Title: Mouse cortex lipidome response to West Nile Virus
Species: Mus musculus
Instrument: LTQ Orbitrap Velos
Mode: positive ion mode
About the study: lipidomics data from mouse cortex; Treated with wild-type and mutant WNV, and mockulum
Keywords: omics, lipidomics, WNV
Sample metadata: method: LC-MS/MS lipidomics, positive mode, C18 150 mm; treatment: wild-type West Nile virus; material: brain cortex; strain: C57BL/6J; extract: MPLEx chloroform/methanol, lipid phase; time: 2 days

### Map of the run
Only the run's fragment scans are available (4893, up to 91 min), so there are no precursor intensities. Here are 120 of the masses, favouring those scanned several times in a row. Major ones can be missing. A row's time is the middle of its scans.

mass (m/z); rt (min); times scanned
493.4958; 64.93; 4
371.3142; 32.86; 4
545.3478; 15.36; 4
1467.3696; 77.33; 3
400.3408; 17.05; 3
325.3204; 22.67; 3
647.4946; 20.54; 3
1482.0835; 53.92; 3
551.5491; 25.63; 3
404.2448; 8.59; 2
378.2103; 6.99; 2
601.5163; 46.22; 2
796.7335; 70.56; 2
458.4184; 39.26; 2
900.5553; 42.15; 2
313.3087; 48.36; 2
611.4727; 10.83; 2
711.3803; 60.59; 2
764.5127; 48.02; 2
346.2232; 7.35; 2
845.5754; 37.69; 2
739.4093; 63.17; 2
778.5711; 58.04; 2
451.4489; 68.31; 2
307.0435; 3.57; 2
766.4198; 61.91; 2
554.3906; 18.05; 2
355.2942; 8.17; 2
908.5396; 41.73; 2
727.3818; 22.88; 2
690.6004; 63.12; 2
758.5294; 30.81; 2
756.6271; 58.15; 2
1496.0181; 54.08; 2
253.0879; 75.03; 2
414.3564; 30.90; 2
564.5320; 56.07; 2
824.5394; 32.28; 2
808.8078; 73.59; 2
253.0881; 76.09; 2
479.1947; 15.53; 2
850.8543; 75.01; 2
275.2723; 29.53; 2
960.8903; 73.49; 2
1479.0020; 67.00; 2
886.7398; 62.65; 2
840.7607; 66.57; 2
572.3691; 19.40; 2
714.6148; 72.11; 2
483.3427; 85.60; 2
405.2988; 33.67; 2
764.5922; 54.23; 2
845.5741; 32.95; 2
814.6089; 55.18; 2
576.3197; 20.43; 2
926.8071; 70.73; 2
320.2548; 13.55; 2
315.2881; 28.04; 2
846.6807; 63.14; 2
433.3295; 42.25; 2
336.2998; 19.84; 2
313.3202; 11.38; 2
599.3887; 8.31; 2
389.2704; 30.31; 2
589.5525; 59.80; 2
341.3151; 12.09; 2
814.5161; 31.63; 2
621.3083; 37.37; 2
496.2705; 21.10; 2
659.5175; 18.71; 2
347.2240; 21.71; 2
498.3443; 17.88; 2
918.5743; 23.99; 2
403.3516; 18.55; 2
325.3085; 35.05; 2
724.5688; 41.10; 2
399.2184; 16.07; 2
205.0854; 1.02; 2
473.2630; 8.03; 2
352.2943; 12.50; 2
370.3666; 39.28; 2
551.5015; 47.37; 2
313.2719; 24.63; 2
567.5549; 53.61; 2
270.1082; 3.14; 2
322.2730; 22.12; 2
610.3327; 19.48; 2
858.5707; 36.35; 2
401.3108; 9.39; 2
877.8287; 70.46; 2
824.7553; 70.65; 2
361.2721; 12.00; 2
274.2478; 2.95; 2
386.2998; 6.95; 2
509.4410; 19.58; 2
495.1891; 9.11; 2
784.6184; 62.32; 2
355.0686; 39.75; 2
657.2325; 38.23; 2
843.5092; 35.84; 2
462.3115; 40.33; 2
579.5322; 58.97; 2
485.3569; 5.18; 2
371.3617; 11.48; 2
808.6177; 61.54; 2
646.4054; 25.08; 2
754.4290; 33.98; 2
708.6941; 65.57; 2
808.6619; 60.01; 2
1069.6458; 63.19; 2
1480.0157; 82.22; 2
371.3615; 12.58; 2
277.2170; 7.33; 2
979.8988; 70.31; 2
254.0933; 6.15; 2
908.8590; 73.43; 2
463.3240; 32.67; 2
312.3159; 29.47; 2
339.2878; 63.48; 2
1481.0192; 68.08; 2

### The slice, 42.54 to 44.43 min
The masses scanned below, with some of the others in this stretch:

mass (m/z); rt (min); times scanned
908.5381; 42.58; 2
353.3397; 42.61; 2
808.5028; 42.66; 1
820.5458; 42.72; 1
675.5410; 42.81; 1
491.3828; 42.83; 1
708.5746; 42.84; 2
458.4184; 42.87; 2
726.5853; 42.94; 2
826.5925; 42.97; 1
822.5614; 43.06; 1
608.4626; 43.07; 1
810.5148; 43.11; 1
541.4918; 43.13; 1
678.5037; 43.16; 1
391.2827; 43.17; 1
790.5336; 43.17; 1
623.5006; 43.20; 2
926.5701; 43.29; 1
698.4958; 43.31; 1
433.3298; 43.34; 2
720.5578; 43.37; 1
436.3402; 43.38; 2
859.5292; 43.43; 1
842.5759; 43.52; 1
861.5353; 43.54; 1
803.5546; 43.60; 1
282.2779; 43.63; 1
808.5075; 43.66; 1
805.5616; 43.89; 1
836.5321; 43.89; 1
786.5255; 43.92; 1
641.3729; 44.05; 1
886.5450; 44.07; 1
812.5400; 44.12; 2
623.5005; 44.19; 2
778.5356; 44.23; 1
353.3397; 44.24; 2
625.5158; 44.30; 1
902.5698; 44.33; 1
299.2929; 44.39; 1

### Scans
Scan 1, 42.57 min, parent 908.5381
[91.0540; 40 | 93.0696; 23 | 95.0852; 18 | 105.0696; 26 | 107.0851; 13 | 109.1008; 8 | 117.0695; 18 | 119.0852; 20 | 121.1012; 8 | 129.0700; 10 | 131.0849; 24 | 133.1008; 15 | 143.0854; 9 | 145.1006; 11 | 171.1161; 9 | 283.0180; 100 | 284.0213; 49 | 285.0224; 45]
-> Low-mass fragments fit 171.1161 C13H15+, 145.1006 C11H13+, 143.0854 C11H11+, 133.1008 C10H13+, 131.0849 C10H11+, 129.0700 C10H9+, 121.1012 C9H13+, 119.0852 C9H11+, 117.0695 C9H9+, 109.1008 C8H13+, 107.0851 C8H11+, 105.0696 C8H9+, 95.0852 C7H11+, 93.0696 C7H9+, 91.0540 C7H7+. No confident formula. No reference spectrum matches.

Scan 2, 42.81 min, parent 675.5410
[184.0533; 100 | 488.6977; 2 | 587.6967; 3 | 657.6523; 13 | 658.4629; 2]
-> Ion formula probably C37H76N2O6P+. A better scan would help confirm this.

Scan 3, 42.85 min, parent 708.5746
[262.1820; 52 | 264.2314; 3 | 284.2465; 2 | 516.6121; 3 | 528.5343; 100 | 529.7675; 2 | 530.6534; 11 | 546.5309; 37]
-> Probably HexCer 36:2;O2, C42H79NO8, as [M+H-H2O]+. A better scan would help confirm this. (p = 0.70).
Peaks: 528.5343: C33H70NO3+

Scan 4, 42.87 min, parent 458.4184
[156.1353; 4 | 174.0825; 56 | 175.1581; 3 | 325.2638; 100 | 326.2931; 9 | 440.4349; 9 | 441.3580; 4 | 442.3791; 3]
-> The ion is C27H56NO4+. A better scan would help confirm this. Some main peaks are unassigned, so the spectrum may be mixed.

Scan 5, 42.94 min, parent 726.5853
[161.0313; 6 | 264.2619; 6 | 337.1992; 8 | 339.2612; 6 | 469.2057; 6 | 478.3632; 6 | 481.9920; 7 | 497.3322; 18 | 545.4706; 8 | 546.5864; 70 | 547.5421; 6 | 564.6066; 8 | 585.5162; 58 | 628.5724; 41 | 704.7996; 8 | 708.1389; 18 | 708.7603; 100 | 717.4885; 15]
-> The ion is C42H80NO8+. A better scan would help confirm this.

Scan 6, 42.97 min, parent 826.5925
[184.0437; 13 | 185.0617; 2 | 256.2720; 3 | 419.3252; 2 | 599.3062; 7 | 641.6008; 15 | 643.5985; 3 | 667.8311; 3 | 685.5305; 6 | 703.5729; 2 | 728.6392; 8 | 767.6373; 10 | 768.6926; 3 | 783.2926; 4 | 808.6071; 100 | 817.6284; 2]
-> The ion is C46H85NO9P+. A better scan would help confirm this. Some main peaks are unassigned, so the spectrum may be mixed.

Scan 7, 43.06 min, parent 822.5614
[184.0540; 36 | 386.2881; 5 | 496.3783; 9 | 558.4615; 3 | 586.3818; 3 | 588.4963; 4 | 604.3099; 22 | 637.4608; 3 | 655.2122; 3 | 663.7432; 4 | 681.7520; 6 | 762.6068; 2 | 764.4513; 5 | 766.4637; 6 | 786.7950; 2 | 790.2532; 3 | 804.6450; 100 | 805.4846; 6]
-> Ion formula probably C46H81NO9P+. A better scan would help confirm this. Some main peaks are unassigned, so the spectrum may be mixed.

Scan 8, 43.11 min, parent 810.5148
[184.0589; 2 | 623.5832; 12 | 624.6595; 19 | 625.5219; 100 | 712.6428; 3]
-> Ion formula probably C44H75NO10P+. What was isolated is the M+2 isotope of that ion.

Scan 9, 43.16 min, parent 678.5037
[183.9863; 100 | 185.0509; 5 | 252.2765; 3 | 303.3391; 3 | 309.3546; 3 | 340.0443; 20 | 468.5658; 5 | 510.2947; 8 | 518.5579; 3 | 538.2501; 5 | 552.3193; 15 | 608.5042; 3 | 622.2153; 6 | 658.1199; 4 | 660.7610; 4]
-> Ion formula probably C36H73NO8P+. A better scan would help confirm this.

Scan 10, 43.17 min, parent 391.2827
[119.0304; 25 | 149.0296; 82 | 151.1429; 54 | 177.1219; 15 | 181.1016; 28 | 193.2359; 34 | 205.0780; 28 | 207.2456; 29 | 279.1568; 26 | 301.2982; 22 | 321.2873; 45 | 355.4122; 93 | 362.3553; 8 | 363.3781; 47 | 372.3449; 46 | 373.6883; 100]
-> Ion formula probably C24H39O4+. A better scan would help confirm this.

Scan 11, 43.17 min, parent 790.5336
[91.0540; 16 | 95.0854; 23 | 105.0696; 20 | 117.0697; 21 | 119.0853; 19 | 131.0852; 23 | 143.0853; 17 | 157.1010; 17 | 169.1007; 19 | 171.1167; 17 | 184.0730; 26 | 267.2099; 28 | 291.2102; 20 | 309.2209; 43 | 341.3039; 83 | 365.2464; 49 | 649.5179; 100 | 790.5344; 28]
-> Ion formula probably C45H77NO8P+. (p = 0.86).
Peaks: 790.5344: C45H77NO8P+ (precursor); 649.5179: C43H69O4+; 365.2464: C25H33O2+; 341.3039: C21H41O3+; 309.2209: C22H29O+; 291.2102: C22H27+; 267.2099: C20H27+; 184.0730: C5H15NO4P+; 171.1167: C13H15+; 169.1007: C13H13+; 157.1010: C12H13+; 143.0853: C11H11+; 131.0852: C10H11+; 119.0853: C9H11+; 117.0697: C9H9+; 105.0696: C8H9+; 95.0854: C7H11+; 91.0540: C7H7+

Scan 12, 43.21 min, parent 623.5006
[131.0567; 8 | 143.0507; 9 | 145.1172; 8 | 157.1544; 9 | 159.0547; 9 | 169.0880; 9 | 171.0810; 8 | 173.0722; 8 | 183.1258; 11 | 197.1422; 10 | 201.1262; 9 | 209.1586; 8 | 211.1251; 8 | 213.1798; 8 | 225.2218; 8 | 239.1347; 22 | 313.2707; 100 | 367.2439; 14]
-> The ion is C41H67O4+. A better scan would help confirm this.

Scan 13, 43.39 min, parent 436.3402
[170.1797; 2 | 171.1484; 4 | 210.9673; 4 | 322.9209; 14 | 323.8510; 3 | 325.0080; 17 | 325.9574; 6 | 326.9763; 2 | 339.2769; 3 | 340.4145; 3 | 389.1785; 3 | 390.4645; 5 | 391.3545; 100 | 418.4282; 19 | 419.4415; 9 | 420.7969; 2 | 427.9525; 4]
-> Ion formula probably C26H46NO4+. Some main peaks are unassigned, so the spectrum may be mixed.

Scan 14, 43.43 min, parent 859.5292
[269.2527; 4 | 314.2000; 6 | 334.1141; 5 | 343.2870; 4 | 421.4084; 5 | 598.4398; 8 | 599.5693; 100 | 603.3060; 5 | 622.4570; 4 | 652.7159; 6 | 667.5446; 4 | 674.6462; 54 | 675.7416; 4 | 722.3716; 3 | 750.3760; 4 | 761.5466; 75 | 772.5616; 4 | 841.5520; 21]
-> Ion formula probably C45H80O13P+. A better scan would help confirm this.

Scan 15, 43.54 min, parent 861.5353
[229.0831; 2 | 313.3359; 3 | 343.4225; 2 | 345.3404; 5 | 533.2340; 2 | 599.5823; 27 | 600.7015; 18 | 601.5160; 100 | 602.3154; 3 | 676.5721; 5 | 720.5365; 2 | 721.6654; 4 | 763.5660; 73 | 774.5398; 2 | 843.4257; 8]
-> Ion formula probably C45H80O13P+. What was isolated is the M+2 isotope of that ion.

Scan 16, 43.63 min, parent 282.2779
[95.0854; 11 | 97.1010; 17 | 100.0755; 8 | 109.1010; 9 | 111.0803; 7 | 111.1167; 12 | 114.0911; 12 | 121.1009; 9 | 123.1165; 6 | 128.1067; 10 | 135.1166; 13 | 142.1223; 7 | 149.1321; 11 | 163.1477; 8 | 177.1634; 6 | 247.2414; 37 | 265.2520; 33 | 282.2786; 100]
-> Tentatively the lipid FA 18:1 amide (C18H35NO, [M+H]+). (p = 0.53).
Peaks: 282.2786: C18H36NO+ (precursor); 265.2520: C18H33O+ (NH3 lost); 247.2414: C18H31+ (H2O + NH3 lost); 149.1321: C11H17+; 142.1223: C8H16NO+; 135.1166: C10H15+; 128.1067: C7H14NO+; 123.1165: C9H15+; 121.1009: C9H13+; 114.0911: C6H12NO+; 111.1167: C8H15+; 111.0803: C7H11O+; 109.1010: C8H13+; 100.0755: C5H10NO+; 97.1010: C7H13+; 95.0854: C7H11+

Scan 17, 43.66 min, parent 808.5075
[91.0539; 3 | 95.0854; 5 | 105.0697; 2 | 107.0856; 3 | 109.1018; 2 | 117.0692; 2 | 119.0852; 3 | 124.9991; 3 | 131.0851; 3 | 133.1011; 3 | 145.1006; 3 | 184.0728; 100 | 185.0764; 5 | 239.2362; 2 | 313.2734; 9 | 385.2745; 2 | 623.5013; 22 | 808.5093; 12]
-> Ion C44H75NO10P+, likely [M+H]+ of C44H74NO10P; structure open. (p = 0.96). Likely class: Glycerophospholipids.
Peaks: 808.5093: C44H75NO10P+ (precursor); 313.2734: C19H37O3+; 184.0728: C5H15NO4P+; 95.0854: C7H11+

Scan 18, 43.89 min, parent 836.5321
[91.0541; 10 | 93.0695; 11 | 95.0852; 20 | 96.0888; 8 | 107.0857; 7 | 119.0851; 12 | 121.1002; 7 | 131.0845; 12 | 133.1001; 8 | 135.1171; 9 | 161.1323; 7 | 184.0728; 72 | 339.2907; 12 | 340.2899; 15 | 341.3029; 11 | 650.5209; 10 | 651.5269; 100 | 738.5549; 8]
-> Low-mass fragments fit 161.1323 C12H17+, 135.1171 C10H15+, 131.0845 C10H11+, 121.1002 C9H13+, 119.0851 C9H11+, 107.0857 C8H11+, 95.0852 C7H11+, 93.0695 C7H9+, 91.0541 C7H7+. No confident formula. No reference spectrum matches.

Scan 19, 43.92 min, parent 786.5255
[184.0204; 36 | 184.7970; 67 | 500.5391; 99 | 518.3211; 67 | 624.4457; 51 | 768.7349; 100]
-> Ion formula probably C42H77NO10P+.

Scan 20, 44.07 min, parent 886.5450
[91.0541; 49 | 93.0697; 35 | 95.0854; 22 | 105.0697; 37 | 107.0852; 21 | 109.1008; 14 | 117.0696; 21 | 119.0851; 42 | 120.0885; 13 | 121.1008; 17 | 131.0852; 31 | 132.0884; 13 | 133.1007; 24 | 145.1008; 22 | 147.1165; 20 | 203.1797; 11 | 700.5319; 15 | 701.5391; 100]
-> Low-mass fragments fit 147.1165 C11H15+, 145.1008 C11H13+, 133.1007 C10H13+, 131.0852 C10H11+, 121.1008 C9H13+, 119.0851 C9H11+, 117.0696 C9H9+, 109.1008 C8H13+, 107.0852 C8H11+, 105.0697 C8H9+, 95.0854 C7H11+, 93.0697 C7H9+, 91.0541 C7H7+. No confident formula. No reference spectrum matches.

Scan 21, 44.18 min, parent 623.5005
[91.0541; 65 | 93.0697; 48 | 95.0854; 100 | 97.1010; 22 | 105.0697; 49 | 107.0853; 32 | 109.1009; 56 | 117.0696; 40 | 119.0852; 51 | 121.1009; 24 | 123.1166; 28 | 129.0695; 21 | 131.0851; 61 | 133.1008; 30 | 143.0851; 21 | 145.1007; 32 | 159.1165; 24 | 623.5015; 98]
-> Ion C41H67O4+, likely [M+H-H2O]+ of C41H68O5; structure open. (p = 0.96). Likely class: Glycerolipids.
Peaks: 623.5015: C41H67O4+ (precursor); 159.1165: C12H15+; 145.1007: C11H13+; 143.0851: C11H11+; 133.1008: C10H13+; 131.0851: C10H11+; 129.0695: C10H9+; 123.1166: C9H15+; 121.1009: C9H13+; 119.0852: C9H11+; 117.0696: C9H9+; 109.1009: C8H13+; 107.0853: C8H11+; 105.0697: C8H9+; 97.1010: C7H13+; 95.0854: C7H11+; 93.0697: C7H9+; 91.0541: C7H7+

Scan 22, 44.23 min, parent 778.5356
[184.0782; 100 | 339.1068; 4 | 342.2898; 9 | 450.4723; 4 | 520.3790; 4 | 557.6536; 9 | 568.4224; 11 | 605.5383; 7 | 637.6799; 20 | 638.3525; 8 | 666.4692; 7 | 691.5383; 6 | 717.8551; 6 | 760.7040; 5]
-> The ion is C44H77NO8P+. Some main peaks are unassigned, so the spectrum may be mixed.

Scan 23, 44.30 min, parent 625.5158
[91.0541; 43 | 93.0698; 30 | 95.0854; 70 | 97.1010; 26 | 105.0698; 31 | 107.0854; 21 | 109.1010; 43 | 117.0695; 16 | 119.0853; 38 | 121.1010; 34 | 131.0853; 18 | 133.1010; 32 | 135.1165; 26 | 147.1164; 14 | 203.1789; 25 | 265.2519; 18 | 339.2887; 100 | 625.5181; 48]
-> Ion C41H69O4+, likely [M+H-H2O]+ of C41H70O5; structure open. (p = 0.98). Likely class: Glycerolipids.
Peaks: 625.5181: C41H69O4+ (precursor); 339.2887: C21H39O3+; 265.2519: C18H33O+; 203.1789: C15H23+; 147.1164: C11H15+; 135.1165: C10H15+; 133.1010: C10H13+; 131.0853: C10H11+; 121.1010: C9H13+; 119.0853: C9H11+; 117.0695: C9H9+; 109.1010: C8H13+; 107.0854: C8H11+; 105.0698: C8H9+; 97.1010: C7H13+; 95.0854: C7H11+; 93.0698: C7H9+; 91.0541: C7H7+

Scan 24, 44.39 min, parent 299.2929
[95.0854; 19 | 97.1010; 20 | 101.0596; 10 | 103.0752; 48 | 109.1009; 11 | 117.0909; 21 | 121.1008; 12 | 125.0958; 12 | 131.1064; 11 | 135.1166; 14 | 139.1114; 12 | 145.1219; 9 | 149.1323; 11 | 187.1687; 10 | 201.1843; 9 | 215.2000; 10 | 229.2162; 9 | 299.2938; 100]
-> Ion C19H39O2+, likely [M+H]+ of C19H38O2; structure open. (p = 0.99). Likely class: Fatty Acyls.
Peaks: 299.2938: C19H39O2+ (precursor); 229.2162: C14H29O2+ (C5H10 lost); 215.2000: C13H27O2+ (C6H12 lost); 201.1843: C12H25O2+ (C7H14 lost); 187.1687: C11H23O2+; 149.1323: C11H17+; 145.1219: C8H17O2+; 139.1114: C9H15O+; 135.1166: C10H15+; 131.1064: C7H15O2+; 125.0958: C8H13O+; 121.1008: C9H13+; 117.0909: C6H13O2+; 109.1009: C8H13+; 103.0752: C5H11O2+; 101.0596: C5H9O2+; 97.1010: C7H13+; 95.0854: C7H11+
Candidates for C19H38O2 [M+H]+, with the chance of each: Methyl stearate, CCCCCCCCCCCCCCCCCC(=O)OC: 47%; FA 19:0, CCCCCCCCCCCCCCCCCCC(=O)O: 3%; other: 50%

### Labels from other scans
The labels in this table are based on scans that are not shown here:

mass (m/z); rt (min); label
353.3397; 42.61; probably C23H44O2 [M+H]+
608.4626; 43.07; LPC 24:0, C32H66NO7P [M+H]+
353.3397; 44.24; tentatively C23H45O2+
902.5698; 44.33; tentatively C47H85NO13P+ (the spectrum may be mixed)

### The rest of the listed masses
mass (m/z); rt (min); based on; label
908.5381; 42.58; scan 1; unlabelled
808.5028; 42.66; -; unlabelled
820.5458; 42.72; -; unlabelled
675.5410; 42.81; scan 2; tentatively C37H76N2O6P+
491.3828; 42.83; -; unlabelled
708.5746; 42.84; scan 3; likely HexCer 36:2;O2, C42H79NO8 [M+H-H2O]+
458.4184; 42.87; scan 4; probably C27H56NO4+ (the spectrum may be mixed)
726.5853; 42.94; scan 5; probably C42H80NO8+
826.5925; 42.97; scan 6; probably C46H85NO9P+ (the spectrum may be mixed)
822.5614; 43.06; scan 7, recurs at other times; tentatively C46H81NO9P+ (the spectrum may be mixed) (perhaps background, or a peak's tail)
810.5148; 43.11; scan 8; perhaps an isotope peak of C44H75NO10P+
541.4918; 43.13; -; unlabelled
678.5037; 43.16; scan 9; tentatively C36H73NO8P+
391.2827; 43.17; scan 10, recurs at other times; tentatively C24H39O4+ (perhaps background, or a peak's tail)
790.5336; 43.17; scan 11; tentatively C45H77NO8P+
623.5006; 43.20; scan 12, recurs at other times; probably C41H67O4+ (perhaps background, or a peak's tail)
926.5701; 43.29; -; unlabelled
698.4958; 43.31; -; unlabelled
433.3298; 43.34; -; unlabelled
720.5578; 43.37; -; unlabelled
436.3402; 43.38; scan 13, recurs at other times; tentatively C26H46NO4+ (the spectrum may be mixed) (perhaps background, or a peak's tail)
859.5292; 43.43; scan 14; tentatively C45H80O13P+
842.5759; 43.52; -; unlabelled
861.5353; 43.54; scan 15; perhaps an isotope peak of C45H80O13P+
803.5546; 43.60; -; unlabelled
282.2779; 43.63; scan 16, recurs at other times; tentatively FA 18:1 amide, C18H35NO [M+H]+, usually a lab contaminant (perhaps background, or a peak's tail)
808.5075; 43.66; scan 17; probably C44H74NO10P [M+H]+
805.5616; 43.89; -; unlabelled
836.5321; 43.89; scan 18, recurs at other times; unlabelled (perhaps background, or a peak's tail)
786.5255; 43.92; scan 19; tentatively C42H77NO10P+
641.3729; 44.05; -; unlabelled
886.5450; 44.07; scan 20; unlabelled
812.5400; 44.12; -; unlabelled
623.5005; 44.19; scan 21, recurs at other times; probably C41H68O5 [M+H-H2O]+ (perhaps background, or a peak's tail)
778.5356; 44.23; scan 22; probably C44H77NO8P+ (the spectrum may be mixed)
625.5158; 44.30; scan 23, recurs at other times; probably C41H70O5 [M+H-H2O]+ (perhaps background, or a peak's tail)
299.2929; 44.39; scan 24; probably C19H38O2 [M+H]+